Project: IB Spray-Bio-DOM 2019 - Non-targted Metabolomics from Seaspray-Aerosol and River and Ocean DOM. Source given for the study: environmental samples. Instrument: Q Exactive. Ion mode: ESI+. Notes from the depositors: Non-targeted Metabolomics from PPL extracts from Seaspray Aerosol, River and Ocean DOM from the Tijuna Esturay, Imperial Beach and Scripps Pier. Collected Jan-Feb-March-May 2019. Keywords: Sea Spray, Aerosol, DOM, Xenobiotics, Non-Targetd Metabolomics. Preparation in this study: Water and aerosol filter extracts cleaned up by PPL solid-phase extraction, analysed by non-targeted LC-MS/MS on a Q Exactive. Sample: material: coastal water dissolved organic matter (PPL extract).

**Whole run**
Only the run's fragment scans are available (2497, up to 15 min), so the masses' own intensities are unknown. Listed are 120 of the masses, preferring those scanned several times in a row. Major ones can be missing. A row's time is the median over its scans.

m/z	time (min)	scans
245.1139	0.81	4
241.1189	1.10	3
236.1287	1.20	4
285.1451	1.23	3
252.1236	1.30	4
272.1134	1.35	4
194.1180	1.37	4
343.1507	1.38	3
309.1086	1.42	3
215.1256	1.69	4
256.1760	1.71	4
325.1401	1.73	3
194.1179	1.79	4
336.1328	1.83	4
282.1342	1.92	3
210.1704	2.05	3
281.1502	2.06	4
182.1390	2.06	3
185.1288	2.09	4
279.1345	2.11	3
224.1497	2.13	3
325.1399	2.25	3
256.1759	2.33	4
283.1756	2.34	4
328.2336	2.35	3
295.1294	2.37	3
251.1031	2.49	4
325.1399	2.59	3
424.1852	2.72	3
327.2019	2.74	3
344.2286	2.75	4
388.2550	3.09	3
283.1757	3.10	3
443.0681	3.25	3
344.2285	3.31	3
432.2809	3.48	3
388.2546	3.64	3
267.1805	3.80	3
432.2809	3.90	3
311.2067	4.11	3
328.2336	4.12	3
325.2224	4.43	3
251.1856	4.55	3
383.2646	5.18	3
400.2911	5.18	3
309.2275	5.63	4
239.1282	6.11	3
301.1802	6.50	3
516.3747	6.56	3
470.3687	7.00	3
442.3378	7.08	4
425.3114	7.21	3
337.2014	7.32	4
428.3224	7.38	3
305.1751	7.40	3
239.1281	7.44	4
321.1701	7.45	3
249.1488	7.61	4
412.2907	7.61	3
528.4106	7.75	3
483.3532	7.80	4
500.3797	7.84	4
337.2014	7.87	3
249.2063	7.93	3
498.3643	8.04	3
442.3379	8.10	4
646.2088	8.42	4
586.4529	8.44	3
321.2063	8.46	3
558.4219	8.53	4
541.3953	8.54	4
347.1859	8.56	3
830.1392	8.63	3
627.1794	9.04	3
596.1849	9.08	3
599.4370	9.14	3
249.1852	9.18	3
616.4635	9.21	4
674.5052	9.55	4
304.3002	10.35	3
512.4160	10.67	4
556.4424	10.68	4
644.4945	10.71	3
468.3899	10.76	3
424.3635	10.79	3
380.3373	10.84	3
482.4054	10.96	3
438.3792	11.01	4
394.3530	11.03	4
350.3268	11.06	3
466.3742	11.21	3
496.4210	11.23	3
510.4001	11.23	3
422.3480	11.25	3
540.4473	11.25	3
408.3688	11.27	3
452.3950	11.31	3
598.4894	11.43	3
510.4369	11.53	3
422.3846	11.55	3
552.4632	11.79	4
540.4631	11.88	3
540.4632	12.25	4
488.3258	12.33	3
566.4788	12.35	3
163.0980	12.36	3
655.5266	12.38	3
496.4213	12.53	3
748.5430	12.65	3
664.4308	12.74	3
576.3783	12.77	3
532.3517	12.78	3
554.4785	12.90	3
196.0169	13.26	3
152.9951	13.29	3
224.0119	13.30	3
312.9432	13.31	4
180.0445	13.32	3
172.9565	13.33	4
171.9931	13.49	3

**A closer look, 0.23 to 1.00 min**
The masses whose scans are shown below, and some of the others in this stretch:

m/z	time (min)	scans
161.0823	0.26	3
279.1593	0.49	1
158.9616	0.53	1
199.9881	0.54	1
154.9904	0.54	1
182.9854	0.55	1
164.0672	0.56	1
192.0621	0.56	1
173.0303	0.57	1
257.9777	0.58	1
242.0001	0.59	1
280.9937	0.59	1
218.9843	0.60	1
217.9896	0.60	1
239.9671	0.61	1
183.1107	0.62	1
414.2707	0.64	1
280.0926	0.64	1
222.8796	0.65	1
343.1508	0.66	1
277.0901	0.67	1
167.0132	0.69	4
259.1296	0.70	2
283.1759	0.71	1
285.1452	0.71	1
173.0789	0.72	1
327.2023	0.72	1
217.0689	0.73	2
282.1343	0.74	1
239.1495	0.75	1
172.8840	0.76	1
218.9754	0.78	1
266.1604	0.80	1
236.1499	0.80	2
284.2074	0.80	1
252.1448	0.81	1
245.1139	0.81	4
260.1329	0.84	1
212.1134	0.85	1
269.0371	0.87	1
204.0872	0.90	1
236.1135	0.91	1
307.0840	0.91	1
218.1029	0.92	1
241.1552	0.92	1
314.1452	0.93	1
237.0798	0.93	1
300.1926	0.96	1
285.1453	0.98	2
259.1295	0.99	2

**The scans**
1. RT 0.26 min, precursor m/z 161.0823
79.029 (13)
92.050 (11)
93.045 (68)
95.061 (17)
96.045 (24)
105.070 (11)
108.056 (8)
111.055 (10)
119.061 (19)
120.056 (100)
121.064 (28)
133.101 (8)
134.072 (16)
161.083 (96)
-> Composition C8H9N4+; not identified further.
Peaks: 161.083: C8H9N4+ precursor; 134.072: C7H8N3+ (HCN lost); 121.064: C6H7N3+•; 120.056: C6H6N3+ (C2H3N lost); 119.061: C7H7N2+ (CH2N2 lost); 108.056: C5H6N3+ (C3H3N lost); 95.061: C5H7N2+ (C3H2N2 lost); 93.045: C5H5N2+ (C3H4N2 lost); 92.050: C6H6N+ (C2H3N3 lost); 79.029: C4H3N2+ (C4H6N2 lost)

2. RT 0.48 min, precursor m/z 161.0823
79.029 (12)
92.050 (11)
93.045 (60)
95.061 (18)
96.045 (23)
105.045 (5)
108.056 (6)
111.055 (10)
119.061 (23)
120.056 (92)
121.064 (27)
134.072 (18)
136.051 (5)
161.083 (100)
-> Composition C8H9N4+; not identified further.
Peaks: 161.083: C8H9N4+ precursor; 134.072: C7H8N3+ (HCN lost); 121.064: C6H7N3+•; 120.056: C6H6N3+ (C2H3N lost); 119.061: C7H7N2+ (CH2N2 lost); 108.056: C5H6N3+ (C3H3N lost); 105.045: C6H5N2+ (C2H4N2 lost); 95.061: C5H7N2+ (C3H2N2 lost); 93.045: C5H5N2+ (C3H4N2 lost); 92.050: C6H6N+ (C2H3N3 lost); 79.029: C4H3N2+ (C4H6N2 lost)

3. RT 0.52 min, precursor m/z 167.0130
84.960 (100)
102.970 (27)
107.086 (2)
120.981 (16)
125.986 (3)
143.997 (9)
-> Likely inorganic or metal-containing ion.

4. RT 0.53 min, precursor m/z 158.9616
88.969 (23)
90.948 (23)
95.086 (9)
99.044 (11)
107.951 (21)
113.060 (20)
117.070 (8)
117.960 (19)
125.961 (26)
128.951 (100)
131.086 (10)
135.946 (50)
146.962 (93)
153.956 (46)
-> Likely salt cluster ion.

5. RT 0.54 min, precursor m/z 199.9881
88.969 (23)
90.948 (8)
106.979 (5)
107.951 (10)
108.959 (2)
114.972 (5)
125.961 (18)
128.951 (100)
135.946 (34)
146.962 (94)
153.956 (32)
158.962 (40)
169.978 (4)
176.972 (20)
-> Likely inorganic or metal-containing ion.

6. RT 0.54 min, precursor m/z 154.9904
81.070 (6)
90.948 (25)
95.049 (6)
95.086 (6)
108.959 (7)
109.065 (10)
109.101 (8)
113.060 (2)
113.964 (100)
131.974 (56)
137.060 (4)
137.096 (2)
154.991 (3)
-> Probably not a sample metabolite as such: iron adduct ion, FeC4H7N2O+.

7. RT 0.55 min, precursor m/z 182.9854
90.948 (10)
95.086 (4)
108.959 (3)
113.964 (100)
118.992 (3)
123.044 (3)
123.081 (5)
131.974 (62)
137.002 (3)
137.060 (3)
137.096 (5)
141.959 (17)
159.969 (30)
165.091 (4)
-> Probably not a sample metabolite as such: iron adduct ion, FeC5H7N2O2+. This scan alone may not settle the call.

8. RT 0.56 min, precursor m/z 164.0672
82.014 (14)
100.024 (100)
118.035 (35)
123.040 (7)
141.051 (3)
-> Probably not a sample metabolite as such: magnesium adduct ion, MgC6H10N3O+.

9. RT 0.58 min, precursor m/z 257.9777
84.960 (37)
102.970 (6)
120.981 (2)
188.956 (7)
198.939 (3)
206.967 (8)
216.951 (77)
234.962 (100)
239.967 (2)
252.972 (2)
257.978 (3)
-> Likely inorganic or metal-containing ion.

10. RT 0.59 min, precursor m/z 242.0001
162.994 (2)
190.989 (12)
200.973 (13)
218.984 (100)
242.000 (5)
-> Likely inorganic or metal-containing ion.

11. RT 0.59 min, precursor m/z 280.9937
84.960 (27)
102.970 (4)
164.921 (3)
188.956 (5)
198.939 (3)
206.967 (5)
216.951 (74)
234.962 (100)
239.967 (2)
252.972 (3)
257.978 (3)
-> Likely inorganic or metal-containing ion.

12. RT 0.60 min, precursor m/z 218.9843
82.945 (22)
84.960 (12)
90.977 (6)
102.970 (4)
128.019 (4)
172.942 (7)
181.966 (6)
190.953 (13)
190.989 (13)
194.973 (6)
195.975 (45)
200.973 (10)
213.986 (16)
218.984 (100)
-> Likely inorganic or metal-containing ion.

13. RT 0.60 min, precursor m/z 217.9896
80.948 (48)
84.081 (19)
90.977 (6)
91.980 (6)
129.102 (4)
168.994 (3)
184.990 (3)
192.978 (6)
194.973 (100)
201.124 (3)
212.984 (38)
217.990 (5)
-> Likely inorganic or metal-containing ion.

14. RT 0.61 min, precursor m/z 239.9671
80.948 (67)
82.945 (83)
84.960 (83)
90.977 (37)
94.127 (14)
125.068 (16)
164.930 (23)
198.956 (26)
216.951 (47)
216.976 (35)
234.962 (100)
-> Likely inorganic or metal-containing ion.

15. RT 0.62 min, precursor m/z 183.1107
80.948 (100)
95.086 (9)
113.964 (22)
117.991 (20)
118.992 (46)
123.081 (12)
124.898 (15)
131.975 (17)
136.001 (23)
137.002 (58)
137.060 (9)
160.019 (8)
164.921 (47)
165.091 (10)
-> No confident formula. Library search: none.

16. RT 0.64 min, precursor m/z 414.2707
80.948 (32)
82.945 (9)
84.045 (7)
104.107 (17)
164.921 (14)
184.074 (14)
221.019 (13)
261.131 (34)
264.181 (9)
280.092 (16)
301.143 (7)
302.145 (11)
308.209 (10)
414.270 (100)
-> Fragments with one fitting formula: 104.107 C5H14NO+, 84.045 C4H6NO+. No confident formula. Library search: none.

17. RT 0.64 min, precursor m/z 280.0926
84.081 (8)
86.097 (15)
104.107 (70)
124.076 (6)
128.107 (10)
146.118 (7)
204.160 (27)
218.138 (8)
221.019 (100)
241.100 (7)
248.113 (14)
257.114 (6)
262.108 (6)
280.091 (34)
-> [M+Na]+ of C8H20NO6P; best candidate, uncertain: Glycero-3-phosphocholine, C[N+](C)(C)CCOP(=O)([O-])OCC(O)CO. Class: Glycerophospholipids.
Peaks: 280.091: C8H20NNaO6P+ precursor; 221.019: C5H11NaO6P+ (C3H9N lost); 146.118: C7H16NO2+; 128.107: C7H14NO+; 124.076: C7H10NO+; 104.107: C5H14NO+; 86.097: C5H12N+; 84.081: C5H10N+
Chance of each structure for C8H20NO6P [M+Na]+: Glycero-3-phosphocholine, C[N+](C)(C)CCOP(=O)([O-])OCC(O)CO 61%; beta-glycerylphosphocholine, C[N+](C)(C)CCOP(=O)([O-])OC(CO)CO 8%; none of these 31%

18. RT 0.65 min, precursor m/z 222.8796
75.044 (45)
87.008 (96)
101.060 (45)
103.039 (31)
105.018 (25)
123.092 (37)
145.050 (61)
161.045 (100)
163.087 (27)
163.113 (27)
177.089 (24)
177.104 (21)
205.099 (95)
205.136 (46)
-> No confident formula. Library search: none.

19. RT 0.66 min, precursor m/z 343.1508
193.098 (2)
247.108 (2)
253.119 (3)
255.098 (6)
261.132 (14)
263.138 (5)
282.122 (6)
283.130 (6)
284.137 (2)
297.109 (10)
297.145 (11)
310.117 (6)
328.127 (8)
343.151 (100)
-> Ion C15H23N2O7+, likely [M+H]+ of C15H22N2O7; structure open. Class: Carboxylic acids and derivatives.
Peaks: 343.151: C15H23N2O7+ precursor; 328.127: C14H20N2O7+•; 310.117: C14H18N2O6+•; 297.145: C14H21N2O5+ (CH2O2 lost); 297.109: C13H17N2O6+ (C2H6O lost); 284.137: C13H20N2O5+•; 283.130: C13H19N2O5+ (C2H4O2 lost); 282.122: C13H18N2O5+•; 255.098: C11H15N2O5+ (C4H8O2 lost); 253.119: C12H17N2O4+ (C3H6O3 lost); 247.108: C13H15N2O3+; 193.098: C10H13N2O2+

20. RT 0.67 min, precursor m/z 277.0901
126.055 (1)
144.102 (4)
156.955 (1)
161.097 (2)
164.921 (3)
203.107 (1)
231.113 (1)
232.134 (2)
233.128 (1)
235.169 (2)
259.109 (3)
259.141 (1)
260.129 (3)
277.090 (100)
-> Fragments with one fitting formula: 126.055 C6H8NO2+. No confident formula. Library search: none.

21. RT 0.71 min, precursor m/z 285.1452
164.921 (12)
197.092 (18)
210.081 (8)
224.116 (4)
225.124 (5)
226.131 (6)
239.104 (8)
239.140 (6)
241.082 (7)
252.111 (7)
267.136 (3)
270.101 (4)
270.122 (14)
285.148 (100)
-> Neutral losses: CH2O2 to 239.140, C2H6O to 239.104, C2H4O2 to 225.124. No confident formula. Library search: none.

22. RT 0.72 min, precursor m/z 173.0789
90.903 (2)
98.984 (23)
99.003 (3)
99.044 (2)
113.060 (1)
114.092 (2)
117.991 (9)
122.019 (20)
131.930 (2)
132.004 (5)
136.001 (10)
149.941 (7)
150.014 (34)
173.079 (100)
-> Best ion formula, uncertain: C6H14NaO4+. This scan alone may not settle the call.

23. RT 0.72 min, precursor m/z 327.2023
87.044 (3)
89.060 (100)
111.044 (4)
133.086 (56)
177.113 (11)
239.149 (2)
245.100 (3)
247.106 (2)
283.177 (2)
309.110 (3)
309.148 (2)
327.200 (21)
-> Likely heptaethylene glycol, OCCOCCOCCOCCOCCOCCOCCO or a close isomer (C14H30O8, [M+H]+).
Peaks: 327.200: C14H31O8+ precursor; 177.113: C8H17O4+; 133.086: C6H13O3+; 89.060: C4H9O2+
Chance of each structure for C14H30O8 [M+H]+: heptaethylene glycol, OCCOCCOCCOCCOCCOCCOCCO 42%; none of these 58%

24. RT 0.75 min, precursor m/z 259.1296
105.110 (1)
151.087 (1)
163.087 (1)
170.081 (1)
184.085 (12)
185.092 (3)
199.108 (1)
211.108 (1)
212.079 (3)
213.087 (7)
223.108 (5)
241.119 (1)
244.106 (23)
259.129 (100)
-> Ion C11H19N2O5+, likely [M+H]+ of C11H18N2O5; structure open.
Peaks: 259.129: C11H19N2O5+ precursor; 244.106: C10H16N2O5+•; 241.119: C11H17N2O4+ (H2O lost); 223.108: C11H15N2O3+ (2 H2O lost); 213.087: C9H13N2O4+ (C2H6O lost); 212.079: C9H12N2O4+•; 211.108: C10H15N2O3+ (CH4O2 lost); 199.108: C9H15N2O3+ (C2H4O2 lost); 185.092: C8H13N2O3+ (C3H6O2 lost); 184.085: C8H12N2O3+•; 170.081: C8H12NO3+ (C3H7NO2 lost); 163.087: C9H11N2O+; 151.087: C8H11N2O+
Chance of each structure for C11H18N2O5 [M+H]+: aplysiapalythine C, CN=C1CC(O)(CO)CC(NCC(=O)O)=C1OC 29%; COC1=C(NC=C(O)CO)CC(O)(CO)CC1=N (in silico) 6%; none of these 65%

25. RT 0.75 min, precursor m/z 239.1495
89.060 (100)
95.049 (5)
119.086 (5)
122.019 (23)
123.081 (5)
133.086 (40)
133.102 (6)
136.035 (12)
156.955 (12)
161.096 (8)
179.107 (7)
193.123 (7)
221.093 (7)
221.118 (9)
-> Fragments with one fitting formula: 133.086 C6H13O3+, 89.060 C4H9O2+. Formula candidates: C10H23O6+ 0.30. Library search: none.

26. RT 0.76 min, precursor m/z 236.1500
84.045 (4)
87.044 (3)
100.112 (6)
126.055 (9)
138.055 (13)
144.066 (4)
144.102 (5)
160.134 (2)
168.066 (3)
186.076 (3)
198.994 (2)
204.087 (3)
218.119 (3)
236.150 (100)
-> Fragments with one fitting formula: 160.134 C8H18NO2+, 144.102 C7H14NO2+, 100.112 C6H14N+, 87.044 C4H7O2+. No confident formula. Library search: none.

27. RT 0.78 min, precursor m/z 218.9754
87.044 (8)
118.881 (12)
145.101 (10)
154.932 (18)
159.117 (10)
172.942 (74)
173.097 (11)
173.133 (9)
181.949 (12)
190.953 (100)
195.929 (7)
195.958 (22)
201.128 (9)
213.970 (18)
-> Likely inorganic or metal-containing ion.

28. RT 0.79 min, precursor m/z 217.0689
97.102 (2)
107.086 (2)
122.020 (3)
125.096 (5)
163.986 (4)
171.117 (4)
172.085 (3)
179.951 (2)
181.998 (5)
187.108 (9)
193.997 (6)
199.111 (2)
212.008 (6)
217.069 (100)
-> No confident formula. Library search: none.

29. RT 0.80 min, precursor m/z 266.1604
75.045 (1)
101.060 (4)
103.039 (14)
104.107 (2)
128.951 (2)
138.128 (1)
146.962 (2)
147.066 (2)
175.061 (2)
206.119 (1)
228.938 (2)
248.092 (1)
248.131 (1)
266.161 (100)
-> Neutral losses: C6H10O5 to 104.107. Fragments with one fitting formula: 147.066 C6H11O4+, 104.107 C5H14NO+, 103.039 C4H7O3+, 101.060 C5H9O2+, 75.045 C3H7O2+. Formula candidates: C11H24NO6+ 0.25. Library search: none.

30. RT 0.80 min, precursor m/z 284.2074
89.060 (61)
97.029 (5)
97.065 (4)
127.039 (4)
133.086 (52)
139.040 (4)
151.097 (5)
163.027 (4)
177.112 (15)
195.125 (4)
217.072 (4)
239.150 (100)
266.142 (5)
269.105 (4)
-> [M+NH4]+ of C12H26O6; best candidate, uncertain: 3,6,9,12,15-Pentaoxaheptadecan-1-ol, CCOCCOCCOCCOCCOCCO. Class: Organooxygen compounds.
Peaks: 239.150: C10H23O6+ (C2H7N lost); 151.097: C6H15O4+; 133.086: C6H13O3+; 127.039: C6H7O3+; 97.029: C5H5O2+; 89.060: C4H9O2+
Chance of each structure for C12H26O6 [M+NH4]+: 3,6,9,12,15-Pentaoxaheptadecan-1-ol, CCOCCOCCOCCOCCOCCO 52%; none of these 48%

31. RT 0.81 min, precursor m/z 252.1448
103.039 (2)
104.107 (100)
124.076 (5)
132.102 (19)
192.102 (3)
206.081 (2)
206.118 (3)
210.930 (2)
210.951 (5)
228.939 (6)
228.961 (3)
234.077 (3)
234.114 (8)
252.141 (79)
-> Fragments with one fitting formula: 132.102 C6H14NO2+, 104.107 C5H14NO+. Formula candidates: C10H22NO6+ 0.41. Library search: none.

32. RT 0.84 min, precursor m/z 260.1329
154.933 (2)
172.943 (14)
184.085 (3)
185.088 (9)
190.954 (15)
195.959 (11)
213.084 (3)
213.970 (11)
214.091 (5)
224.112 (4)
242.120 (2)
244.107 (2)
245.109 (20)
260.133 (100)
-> Best ion formula, uncertain: C11H19N2O5+. The selected precursor is its M+1 isotope peak.

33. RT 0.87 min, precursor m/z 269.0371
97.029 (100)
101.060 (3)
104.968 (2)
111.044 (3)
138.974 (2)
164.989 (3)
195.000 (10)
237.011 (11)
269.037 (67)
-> Neutral losses: CH4O to 237.011. Formula candidates: C16H10ClO2+ 0.14. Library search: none.

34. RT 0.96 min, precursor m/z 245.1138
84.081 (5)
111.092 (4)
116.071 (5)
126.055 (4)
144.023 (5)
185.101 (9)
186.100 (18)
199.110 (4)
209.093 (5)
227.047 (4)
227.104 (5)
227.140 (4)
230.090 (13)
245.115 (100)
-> [M+H]+ of C10H16N2O5; best candidate, uncertain: palythine, COC1C(=N)CC(O)(CO)CC1=NCC(=O)O. Class: Carboxylic acids and derivatives.
Peaks: 245.115: C10H17N2O5+ precursor; 230.090: C9H14N2O5+•; 209.093: C10H13N2O3+ (2 H2O lost); 126.055: C6H8NO2+; 116.071: C5H10NO2+; 111.092: C6H11N2+; 84.081: C5H10N+
Chance of each structure for C10H16N2O5 [M+H]+: palythine, COC1C(=N)CC(O)(CO)CC1=NCC(=O)O 64%; none of these 36%

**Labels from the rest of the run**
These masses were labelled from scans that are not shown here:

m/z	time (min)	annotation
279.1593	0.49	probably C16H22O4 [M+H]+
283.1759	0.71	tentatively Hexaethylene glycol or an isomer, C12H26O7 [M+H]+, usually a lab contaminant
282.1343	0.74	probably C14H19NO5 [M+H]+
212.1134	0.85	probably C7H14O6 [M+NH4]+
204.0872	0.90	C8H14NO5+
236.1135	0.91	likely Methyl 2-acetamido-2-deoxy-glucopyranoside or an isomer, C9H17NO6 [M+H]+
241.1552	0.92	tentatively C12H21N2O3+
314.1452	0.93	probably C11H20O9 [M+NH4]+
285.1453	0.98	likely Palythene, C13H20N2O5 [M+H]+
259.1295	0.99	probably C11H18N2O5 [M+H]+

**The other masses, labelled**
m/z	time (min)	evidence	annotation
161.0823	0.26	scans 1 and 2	C8H9N4+
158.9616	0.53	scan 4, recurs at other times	probably a salt cluster ion (perhaps background, or a peak's tail)
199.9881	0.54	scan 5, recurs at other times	probably an inorganic or metal-containing ion (perhaps background, or a peak's tail)
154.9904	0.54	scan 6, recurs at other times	probably an iron adduct ion (perhaps background, or a peak's tail)
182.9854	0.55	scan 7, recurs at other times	probably an iron adduct ion (perhaps background, or a peak's tail)
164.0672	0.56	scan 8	probably a magnesium adduct ion
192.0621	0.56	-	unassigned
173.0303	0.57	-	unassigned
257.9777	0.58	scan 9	probably an inorganic or metal-containing ion
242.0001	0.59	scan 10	probably an inorganic or metal-containing ion
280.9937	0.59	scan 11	probably an inorganic or metal-containing ion
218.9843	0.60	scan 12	probably an inorganic or metal-containing ion
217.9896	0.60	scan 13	probably an inorganic or metal-containing ion
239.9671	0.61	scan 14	probably an inorganic or metal-containing ion
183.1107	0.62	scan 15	unassigned
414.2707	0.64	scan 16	unassigned
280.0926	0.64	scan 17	tentatively Glycero-3-phosphocholine, C8H20NO6P [M+Na]+
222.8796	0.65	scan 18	unassigned
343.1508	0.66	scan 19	probably C15H22N2O7 [M+H]+
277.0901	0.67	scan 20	unassigned
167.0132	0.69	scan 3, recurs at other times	probably an inorganic or metal-containing ion (perhaps background, or a peak's tail)
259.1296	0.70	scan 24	probably C11H18N2O5 [M+H]+
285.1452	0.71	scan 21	unassigned
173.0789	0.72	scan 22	tentatively C6H14NaO4+
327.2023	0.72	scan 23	likely heptaethylene glycol or an isomer, C14H30O8 [M+H]+, usually a lab contaminant
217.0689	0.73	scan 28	unassigned
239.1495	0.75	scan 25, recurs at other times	unassigned (perhaps background, or a peak's tail)
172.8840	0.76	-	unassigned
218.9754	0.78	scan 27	probably an inorganic or metal-containing ion
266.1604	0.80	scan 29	unassigned
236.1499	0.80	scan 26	unassigned
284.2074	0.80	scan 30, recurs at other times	tentatively 3,6,9,12,15-Pentaoxaheptadecan-1-ol, C12H26O6 [M+NH4]+, usually a lab contaminant (perhaps background, or a peak's tail)
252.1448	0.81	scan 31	unassigned
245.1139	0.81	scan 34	tentatively palythine, C10H16N2O5 [M+H]+
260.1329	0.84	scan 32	perhaps an isotope peak of C11H19N2O5+
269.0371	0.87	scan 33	unassigned
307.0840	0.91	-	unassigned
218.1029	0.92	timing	probably [M+H-H2O]+ of the molecule that gives 236.1135 (likely Methyl 2-acetamido-2-deoxy-glucopyranoside or an isomer)
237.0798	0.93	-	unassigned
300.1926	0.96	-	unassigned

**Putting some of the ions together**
- At 0.91 min, 2 masses probably come from one molecule, likely Methyl 2-acetamido-2-deoxy-glucopyranoside or an isomer (C9H17NO6): 236.1135 [M+H]+ and 218.1029 [M+H-H2O]+.